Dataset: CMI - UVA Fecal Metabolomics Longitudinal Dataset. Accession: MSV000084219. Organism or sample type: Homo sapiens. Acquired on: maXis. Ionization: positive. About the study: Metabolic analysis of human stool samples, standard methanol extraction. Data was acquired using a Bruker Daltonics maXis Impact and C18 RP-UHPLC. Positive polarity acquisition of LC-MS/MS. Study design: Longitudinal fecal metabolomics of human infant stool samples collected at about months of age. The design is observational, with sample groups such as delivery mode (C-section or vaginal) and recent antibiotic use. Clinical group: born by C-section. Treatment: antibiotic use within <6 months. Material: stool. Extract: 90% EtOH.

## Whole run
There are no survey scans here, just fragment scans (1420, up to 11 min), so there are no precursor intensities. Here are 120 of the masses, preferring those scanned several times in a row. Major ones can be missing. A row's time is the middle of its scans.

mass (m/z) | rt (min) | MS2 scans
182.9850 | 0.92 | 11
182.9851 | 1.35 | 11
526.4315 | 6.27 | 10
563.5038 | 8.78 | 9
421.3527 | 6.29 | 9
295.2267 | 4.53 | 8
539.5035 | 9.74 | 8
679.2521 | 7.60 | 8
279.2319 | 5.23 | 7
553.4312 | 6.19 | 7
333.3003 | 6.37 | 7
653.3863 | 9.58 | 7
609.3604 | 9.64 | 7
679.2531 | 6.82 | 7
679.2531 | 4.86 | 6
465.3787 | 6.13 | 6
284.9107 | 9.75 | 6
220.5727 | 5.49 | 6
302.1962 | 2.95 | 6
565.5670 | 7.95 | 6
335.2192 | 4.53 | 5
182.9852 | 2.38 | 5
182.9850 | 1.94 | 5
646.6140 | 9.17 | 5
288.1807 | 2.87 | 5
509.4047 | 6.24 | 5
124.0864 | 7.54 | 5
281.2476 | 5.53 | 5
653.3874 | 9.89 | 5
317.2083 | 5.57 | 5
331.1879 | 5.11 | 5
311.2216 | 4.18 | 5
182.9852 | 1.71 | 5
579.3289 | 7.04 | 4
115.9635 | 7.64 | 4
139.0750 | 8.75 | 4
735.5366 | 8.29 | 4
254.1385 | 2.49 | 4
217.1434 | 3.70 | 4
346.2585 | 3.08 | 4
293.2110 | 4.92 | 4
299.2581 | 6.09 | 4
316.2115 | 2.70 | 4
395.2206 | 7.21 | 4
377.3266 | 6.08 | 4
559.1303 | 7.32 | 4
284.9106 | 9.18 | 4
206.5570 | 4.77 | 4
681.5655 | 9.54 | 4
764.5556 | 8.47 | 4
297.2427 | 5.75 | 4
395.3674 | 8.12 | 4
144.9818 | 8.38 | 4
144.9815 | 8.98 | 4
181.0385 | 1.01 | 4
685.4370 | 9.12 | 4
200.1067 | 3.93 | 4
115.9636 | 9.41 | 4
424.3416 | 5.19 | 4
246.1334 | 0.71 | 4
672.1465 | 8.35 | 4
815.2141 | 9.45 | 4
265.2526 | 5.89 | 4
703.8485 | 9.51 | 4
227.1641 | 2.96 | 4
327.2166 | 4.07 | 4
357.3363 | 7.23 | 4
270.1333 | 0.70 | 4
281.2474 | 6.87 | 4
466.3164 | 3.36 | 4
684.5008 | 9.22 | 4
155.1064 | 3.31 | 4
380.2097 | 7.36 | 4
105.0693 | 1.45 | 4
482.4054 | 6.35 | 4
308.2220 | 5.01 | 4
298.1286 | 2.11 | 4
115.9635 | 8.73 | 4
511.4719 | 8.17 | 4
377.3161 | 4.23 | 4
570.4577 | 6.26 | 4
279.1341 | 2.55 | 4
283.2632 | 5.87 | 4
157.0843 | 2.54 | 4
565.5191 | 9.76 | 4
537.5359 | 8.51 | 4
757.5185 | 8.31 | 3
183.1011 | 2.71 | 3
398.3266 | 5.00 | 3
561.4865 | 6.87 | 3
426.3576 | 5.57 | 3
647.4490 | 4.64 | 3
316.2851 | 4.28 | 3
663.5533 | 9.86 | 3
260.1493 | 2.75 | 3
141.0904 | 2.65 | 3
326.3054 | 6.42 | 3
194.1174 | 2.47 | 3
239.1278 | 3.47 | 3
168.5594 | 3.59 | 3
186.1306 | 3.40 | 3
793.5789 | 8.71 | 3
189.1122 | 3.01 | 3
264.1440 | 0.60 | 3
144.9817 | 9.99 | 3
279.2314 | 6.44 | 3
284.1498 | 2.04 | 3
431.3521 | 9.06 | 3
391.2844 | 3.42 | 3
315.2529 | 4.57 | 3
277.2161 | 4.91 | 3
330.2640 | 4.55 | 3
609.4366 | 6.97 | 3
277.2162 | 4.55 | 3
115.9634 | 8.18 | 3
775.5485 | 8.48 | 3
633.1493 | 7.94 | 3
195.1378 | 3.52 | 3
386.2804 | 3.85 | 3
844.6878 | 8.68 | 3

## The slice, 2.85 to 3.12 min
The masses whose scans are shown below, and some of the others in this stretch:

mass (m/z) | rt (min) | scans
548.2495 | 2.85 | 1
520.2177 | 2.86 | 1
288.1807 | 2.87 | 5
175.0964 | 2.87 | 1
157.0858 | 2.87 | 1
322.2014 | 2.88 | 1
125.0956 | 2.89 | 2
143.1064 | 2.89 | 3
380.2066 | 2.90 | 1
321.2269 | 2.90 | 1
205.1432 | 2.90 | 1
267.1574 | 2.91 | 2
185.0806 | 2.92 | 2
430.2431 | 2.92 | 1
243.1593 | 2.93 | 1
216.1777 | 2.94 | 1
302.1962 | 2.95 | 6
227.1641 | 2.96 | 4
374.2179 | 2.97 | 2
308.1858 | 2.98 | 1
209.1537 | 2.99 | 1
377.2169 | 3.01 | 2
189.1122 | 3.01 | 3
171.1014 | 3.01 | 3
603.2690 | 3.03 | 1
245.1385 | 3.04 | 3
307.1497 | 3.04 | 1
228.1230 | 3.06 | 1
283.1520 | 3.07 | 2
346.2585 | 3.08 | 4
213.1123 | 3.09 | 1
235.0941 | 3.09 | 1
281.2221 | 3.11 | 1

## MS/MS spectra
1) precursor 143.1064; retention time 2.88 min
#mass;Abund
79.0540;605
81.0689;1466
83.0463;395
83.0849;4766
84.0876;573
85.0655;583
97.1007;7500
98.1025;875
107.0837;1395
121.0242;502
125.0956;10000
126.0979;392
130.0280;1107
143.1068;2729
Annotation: C8H15O2+; most likely C8H14O2 as [M+H]+. No structure assigned. Class: Lactones.
Assigned peaks:
- 143.1068 C8H15O2+ (precursor)
- 125.0956 C8H13O+
- 97.1007 C7H13+
- 83.0849 C6H11+
- 81.0689 C6H9+
- 79.0540 C6H7+
Possible structures for C8H14O2 [M+H]+ (probability):
- CCCC1CCCC(=O)O1 (38%)
- gamma-Octanolactone, CCCCC1CCC(=O)O1 (12%)
- something else (50%)

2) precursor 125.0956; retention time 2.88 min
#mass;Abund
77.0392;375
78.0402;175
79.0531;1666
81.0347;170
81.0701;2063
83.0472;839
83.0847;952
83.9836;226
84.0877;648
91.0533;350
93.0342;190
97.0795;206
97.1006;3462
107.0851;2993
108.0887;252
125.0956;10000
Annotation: Comes out with scan 1, and the two masses fit one molecule, C8H14O2, as [M+H]+ there and [M+H-H2O]+ here. That would make the ion C8H13O+.
Assigned peaks:
- 125.0956 C8H13O+ (precursor)
- 107.0851 C8H11+
- 97.1006 C7H13+
- 91.0533 C7H7+
- 83.0847 C6H11+
- 81.0701 C6H9+
- 79.0531 C6H7+
- 77.0392 C6H5+

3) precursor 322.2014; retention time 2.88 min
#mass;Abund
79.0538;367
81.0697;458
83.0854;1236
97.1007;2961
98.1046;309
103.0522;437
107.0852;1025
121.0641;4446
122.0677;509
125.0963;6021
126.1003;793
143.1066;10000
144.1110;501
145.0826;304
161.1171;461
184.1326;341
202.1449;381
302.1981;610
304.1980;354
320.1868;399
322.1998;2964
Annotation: Formula candidates: C18H28NO4+ 0.57. If C18H28NO4+: fragments: 161.1171 C8H17O3+, 143.1066 C8H15O2+, 125.0963 C8H13O+, 121.0641 C8H9O+, 107.0852 C8H11+, 97.1007 C7H13+, 83.0854 C6H11+, 81.0697 C6H9+. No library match.

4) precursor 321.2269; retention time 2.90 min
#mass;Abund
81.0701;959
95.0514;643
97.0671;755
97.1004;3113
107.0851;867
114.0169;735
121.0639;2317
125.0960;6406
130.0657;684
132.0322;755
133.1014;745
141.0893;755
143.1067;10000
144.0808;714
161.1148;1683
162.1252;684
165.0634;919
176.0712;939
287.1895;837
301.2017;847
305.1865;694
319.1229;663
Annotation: Formula candidates: C16H33O6+ 0.67; C17H29N4O2+ 0.28. If right, neutral C16H32O6, [M+H]+. If C16H33O6+: fragment formulas: 143.1067 C8H15O2+, 133.1014 C10H13+, 125.0960 C8H13O+, 121.0639 C8H9O+, 107.0851 C8H11+, 97.1004 C7H13+, 81.0701 C6H9+. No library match.

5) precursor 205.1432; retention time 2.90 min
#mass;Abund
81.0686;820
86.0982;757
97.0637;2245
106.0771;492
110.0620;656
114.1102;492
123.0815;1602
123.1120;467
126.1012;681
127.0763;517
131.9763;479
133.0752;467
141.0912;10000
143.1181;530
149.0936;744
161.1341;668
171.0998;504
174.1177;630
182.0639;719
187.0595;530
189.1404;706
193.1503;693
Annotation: C10H21O4+; most likely C10H20O4 as [M+H]+. No structure assigned.
Assigned peaks:
- 141.0912 C8H13O2+
- 97.0637 C6H9O+
- 81.0686 C6H9+
Possible structures for C10H20O4 [M+H]+ (probability):
- 1,1,4,4-tetramethoxycyclohexane, COC1(OC)CCC(OC)(OC)CC1 (14%)
- 2-ethoxy-3-(hydroxymethyl)-5,6-dimethyloxan-4-ol, CCOC1OC(C)C(C)C(O)C1CO (4%)
- 6,6-dimethoxyoctanoic acid, CCC(CCCCC(=O)O)(OC)OC (3%)
- something else (79%)

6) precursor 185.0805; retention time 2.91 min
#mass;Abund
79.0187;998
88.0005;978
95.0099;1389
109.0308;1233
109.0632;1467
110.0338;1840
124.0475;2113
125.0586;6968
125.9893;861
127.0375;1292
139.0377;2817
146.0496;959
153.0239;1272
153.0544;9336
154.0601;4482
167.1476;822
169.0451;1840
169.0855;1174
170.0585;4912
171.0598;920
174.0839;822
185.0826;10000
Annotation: Precursor loses CH4O to 153.0544, C2H6O to 139.0377, C2H4O2 to 125.0586. Fragments with one fitting formula: 153.0544 C8H9O3+. Formula: undetermined. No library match.

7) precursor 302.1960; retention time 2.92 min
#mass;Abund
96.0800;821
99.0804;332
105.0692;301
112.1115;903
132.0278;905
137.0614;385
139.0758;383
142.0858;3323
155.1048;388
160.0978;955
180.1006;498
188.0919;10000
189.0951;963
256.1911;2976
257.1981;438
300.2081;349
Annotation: C15H28NO5+; most likely C15H27NO5 as [M+H]+. No structure assigned. Class: Carboxylic acids and derivatives.
Assigned peaks:
- 256.1911 C14H26NO3+
- 188.0919 C8H14NO4+
- 142.0858 C7H12NO2+
- 132.0278 C4H6NO4+
- 112.1115 C7H14N+
- 96.0800 C6H10N+

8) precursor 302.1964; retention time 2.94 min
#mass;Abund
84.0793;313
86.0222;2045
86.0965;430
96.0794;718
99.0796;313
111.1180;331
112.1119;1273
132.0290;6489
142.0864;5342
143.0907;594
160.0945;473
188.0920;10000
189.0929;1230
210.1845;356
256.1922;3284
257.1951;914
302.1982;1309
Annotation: C15H28NO5+; most likely C15H27NO5 as [M+H]+. No structure assigned. Class: Carboxylic acids and derivatives.
Assigned peaks:
- 302.1982 C15H28NO5+ (precursor)
- 188.0920 C8H14NO4+
- 142.0864 C7H12NO2+
- 132.0290 C4H6NO4+
- 112.1119 C7H14N+
- 96.0794 C6H10N+
- 86.0965 C5H12N+

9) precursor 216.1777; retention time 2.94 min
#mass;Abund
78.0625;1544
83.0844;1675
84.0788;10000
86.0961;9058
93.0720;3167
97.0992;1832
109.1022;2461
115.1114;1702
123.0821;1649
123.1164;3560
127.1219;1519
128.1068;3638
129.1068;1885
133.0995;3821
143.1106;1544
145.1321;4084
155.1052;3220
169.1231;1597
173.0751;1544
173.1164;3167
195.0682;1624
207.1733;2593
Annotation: Fragments with one fitting formula: 86.0961 C5H12N+, 83.0844 C6H11+. Formula: undetermined. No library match.

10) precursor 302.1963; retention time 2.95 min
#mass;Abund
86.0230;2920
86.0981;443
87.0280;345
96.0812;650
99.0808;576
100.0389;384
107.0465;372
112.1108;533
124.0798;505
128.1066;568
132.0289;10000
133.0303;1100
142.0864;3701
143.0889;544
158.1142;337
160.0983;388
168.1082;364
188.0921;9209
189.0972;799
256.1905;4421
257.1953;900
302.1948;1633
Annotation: C15H28NO5+; most likely C15H27NO5 as [M+H]+. No structure assigned. Class: Carboxylic acids and derivatives.
Assigned peaks:
- 302.1948 C15H28NO5+ (precursor)
- 256.1905 C14H26NO3+
- 188.0921 C8H14NO4+
- 142.0864 C7H12NO2+
- 132.0289 C4H6NO4+
- 128.1066 C7H14NO+
- 112.1108 C7H14N+
- 99.0808 C6H11O+
- 96.0812 C6H10N+
- 86.0230 C3H4NO2+

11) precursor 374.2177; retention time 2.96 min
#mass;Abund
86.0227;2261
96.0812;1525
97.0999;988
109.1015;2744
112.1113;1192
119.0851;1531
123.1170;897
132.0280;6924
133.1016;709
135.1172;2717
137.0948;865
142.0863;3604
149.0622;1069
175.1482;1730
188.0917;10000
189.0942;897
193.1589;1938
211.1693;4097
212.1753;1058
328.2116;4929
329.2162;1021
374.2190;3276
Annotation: Ion formula probably C18H32NO7+.
Assigned peaks:
- 374.2190 C18H32NO7+ (precursor)
- 328.2116 C17H30NO5+
- 211.1693 C13H23O2+
- 193.1589 C13H21O+
- 188.0917 C8H14NO4+
- 175.1482 C13H19+
- 142.0863 C7H12NO2+
- 137.0948 C9H13O+
- 135.1172 C10H15+
- 133.1016 C10H13+
- 132.0280 C4H6NO4+
- 123.1170 C9H15+
- 119.0851 C9H11+
- 112.1113 C7H14N+
- 109.1015 C8H13+
- 97.0999 C7H13+
- 96.0812 C6H10N+
- 86.0227 C3H4NO2+

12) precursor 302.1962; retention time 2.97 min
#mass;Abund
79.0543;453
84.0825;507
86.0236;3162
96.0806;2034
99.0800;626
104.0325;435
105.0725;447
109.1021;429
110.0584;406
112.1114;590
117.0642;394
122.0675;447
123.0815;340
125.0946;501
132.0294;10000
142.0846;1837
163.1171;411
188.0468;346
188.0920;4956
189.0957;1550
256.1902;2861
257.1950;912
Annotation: C15H28NO5+; most likely C15H27NO5 as [M+H]+. No structure assigned. Class: Carboxylic acids and derivatives.
Assigned peaks:
- 256.1902 C14H26NO3+
- 188.0920 C8H14NO4+
- 132.0294 C4H6NO4+
- 125.0946 C8H13O+
- 112.1114 C7H14N+
- 99.0800 C6H11O+
- 96.0806 C6H10N+
- 86.0236 C3H4NO2+
- 79.0543 C6H7+

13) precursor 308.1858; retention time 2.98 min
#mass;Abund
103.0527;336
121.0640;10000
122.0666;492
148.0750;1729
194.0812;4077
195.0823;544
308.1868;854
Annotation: C17H26NO4+; most likely C17H25NO4 as [M+H]+. No structure assigned. Class: Carboxylic acids and derivatives.
Assigned peaks:
- 308.1868 C17H26NO4+ (precursor)
- 194.0812 C10H12NO3+
- 148.0750 C9H10NO+
- 121.0640 C8H9O+
Possible structures for C17H25NO4 [M+H]+ (probability):
- CCCCCC(=O)CC(NCCc1ccc(O)cc1)C(=O)O (in silico) (17%)
- something else (83%)

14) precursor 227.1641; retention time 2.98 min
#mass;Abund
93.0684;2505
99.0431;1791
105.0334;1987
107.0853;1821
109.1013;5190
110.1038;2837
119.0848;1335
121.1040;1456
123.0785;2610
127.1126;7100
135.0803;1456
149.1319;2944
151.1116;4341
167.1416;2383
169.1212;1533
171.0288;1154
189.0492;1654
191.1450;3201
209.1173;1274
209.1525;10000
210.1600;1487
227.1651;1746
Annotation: C13H23O3+; most likely C13H22O3 as [M+H]+. No structure assigned.
Assigned peaks:
- 227.1651 C13H23O3+ (precursor)
- 209.1525 C13H21O2+
- 169.1212 C10H17O2+
- 167.1416 C11H19O+
- 151.1116 C10H15O+
- 149.1319 C11H17+
- 119.0848 C9H11+
- 109.1013 C8H13+
- 107.0853 C8H11+
- 105.0334 C7H5O+
- 99.0431 C5H7O2+

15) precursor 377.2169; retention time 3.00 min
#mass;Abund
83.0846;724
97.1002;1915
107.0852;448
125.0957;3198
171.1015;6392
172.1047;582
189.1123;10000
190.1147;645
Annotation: Ion formula C18H33O8+; adduct and structure open. Class: Fatty Acyls.
Assigned peaks:
- 189.1123 C9H17O4+
- 171.1015 C9H15O3+
- 125.0957 C8H13O+
- 107.0852 C8H11+
- 97.1002 C7H13+
- 83.0846 C6H11+

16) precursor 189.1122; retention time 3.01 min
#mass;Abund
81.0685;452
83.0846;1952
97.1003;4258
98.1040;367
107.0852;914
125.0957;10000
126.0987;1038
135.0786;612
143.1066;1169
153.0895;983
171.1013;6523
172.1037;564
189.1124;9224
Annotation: [M+H]+, C9H16O4, O=C(O)CCCCCCCC(=O)O, Azelaic acid [level 2] No standard was run, so an isomer is possible. Belongs to Lipids and lipid-like molecules > Fatty Acyls.
Assigned peaks:
- 189.1124 C9H17O4+ (precursor)
- 171.1013 C9H15O3+
- 153.0895 C9H13O2+
- 143.1066 C8H15O2+
- 125.0957 C8H13O+
- 107.0852 C8H11+
- 97.1003 C7H13+
- 83.0846 C6H11+

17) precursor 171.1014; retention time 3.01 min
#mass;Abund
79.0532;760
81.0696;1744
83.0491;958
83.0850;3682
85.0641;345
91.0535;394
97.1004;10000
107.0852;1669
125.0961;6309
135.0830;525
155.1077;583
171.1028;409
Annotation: Appears at about the same time as scan 16, and together they fit one molecule, C9H16O4, as [M+H]+ there and [M+H-H2O]+ here. The ion is then C9H15O3+.
Assigned peaks:
- 171.1028 C9H15O3+ (precursor)
- 125.0961 C8H13O+
- 107.0852 C8H11+
- 97.1004 C7H13+
- 83.0850 C6H11+
- 83.0491 C5H7O+
- 81.0696 C6H9+
- 79.0532 C6H7+

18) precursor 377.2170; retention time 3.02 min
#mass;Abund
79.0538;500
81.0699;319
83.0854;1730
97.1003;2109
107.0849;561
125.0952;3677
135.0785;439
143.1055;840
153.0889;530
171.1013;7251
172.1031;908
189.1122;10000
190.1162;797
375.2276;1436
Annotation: Elutes with scan 16, and together they fit one molecule, C9H16O4, as [M+H]+ there and [2M+H]+ here. So this ion is probably C18H33O8+.
Assigned peaks:
- 189.1122 C9H17O4+
- 171.1013 C9H15O3+
- 143.1055 C8H15O2+
- 125.0952 C8H13O+
- 107.0849 C8H11+
- 97.1003 C7H13+
- 83.0854 C6H11+
- 79.0538 C6H7+

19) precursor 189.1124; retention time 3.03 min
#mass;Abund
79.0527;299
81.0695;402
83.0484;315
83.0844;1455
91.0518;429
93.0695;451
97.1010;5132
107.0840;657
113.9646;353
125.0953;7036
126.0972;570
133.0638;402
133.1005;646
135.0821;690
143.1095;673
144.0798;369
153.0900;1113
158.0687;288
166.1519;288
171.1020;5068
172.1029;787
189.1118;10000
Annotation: Formula C9H16O4, ion [M+H]+. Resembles Azelaic acid (O=C(O)CCCCCCCC(=O)O) but not peak for peak; possibly an isomer. Lipid shorthand: FA 9:1;O2. Belongs to Lipids and lipid-like molecules / Fatty Acyls.
Assigned peaks:
- 189.1118 C9H17O4+ (precursor)
- 171.1020 C9H15O3+
- 153.0900 C9H13O2+
- 125.0953 C8H13O+
- 97.1010 C7H13+
- 93.0695 C7H9+
- 83.0844 C6H11+
- 83.0484 C5H7O+

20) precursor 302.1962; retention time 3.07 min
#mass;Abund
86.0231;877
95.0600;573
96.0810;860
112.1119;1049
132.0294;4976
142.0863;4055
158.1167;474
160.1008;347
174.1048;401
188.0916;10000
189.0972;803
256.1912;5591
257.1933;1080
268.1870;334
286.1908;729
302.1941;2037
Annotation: C15H28NO5+; most likely C15H27NO5 as [M+H]+. No structure assigned. Class: Carboxylic acids and derivatives.
Assigned peaks:
- 302.1941 C15H28NO5+ (precursor)
- 256.1912 C14H26NO3+
- 188.0916 C8H14NO4+
- 158.1167 C8H16NO2+
- 142.0863 C7H12NO2+
- 132.0294 C4H6NO4+
- 112.1119 C7H14N+
- 96.0810 C6H10N+
- 86.0231 C3H4NO2+

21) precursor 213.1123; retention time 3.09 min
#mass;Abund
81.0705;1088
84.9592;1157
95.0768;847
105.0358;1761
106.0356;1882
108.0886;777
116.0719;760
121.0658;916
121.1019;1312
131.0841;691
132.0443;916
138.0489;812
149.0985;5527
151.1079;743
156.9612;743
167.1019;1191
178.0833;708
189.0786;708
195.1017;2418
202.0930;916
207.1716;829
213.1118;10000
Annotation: Precursor loses H2O to 195.1017, C5H8O4 to 81.0705. Fragments with one fitting formula: 81.0705 C6H9+. Formula: undetermined. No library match.

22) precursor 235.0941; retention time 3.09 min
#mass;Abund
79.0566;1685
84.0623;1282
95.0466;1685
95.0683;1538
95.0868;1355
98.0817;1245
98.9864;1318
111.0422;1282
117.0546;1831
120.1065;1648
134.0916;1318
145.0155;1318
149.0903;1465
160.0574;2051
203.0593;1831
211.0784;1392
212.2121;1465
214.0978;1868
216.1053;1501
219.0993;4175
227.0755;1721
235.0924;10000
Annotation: Ion formula probably C11H16NaO4+. Another ion of the same compound would help confirm this.

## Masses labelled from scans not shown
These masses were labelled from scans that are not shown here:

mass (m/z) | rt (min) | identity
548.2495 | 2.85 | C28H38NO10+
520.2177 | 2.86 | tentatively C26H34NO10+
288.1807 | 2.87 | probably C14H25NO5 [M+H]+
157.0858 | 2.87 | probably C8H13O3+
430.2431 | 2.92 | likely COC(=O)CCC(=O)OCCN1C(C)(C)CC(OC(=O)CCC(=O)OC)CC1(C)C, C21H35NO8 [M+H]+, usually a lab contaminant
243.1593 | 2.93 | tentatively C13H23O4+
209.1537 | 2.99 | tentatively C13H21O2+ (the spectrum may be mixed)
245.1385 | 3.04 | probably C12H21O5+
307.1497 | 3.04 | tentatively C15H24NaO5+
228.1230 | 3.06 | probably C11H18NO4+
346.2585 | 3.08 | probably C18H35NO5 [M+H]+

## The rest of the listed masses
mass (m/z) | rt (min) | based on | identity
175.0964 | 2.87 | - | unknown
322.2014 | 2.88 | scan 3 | unknown
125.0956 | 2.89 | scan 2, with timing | probably [M+H-H2O]+ of the molecule that gives 143.1064 (C8H14O2)
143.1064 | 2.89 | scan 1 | probably C8H14O2 [M+H]+
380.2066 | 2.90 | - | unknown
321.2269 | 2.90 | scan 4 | unknown
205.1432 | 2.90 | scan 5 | probably C10H20O4 [M+H]+
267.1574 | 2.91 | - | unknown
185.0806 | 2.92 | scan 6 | unknown
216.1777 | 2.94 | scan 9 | unknown
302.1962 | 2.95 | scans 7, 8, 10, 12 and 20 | probably C15H27NO5 [M+H]+
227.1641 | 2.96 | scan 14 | probably C13H22O3 [M+H]+
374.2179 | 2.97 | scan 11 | tentatively C18H32NO7+
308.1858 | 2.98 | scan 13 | probably C17H25NO4 [M+H]+
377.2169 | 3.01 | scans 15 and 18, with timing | probably [2M+H]+ of the molecule that gives 189.1122 (putatively Azelaic acid)
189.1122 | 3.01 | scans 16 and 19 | putatively Azelaic acid, C9H16O4 [M+H]+
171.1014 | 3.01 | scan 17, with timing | probably [M+H-H2O]+ of the molecule that gives 189.1122 (putatively Azelaic acid)
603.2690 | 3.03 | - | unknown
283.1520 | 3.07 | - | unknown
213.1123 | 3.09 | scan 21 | unknown
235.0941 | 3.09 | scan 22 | tentatively C11H16NaO4+
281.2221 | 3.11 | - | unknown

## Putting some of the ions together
- At 2.89 min, 2 masses probably come from one molecule, C8H14O2: 143.1064 [M+H]+ and 125.0956 [M+H-H2O]+.
- At 3.01 min, 3 masses probably come from one molecule, putatively Azelaic acid (C9H16O4): 189.1122 [M+H]+, 171.1014 [M+H-H2O]+ and 377.2169 [2M+H]+.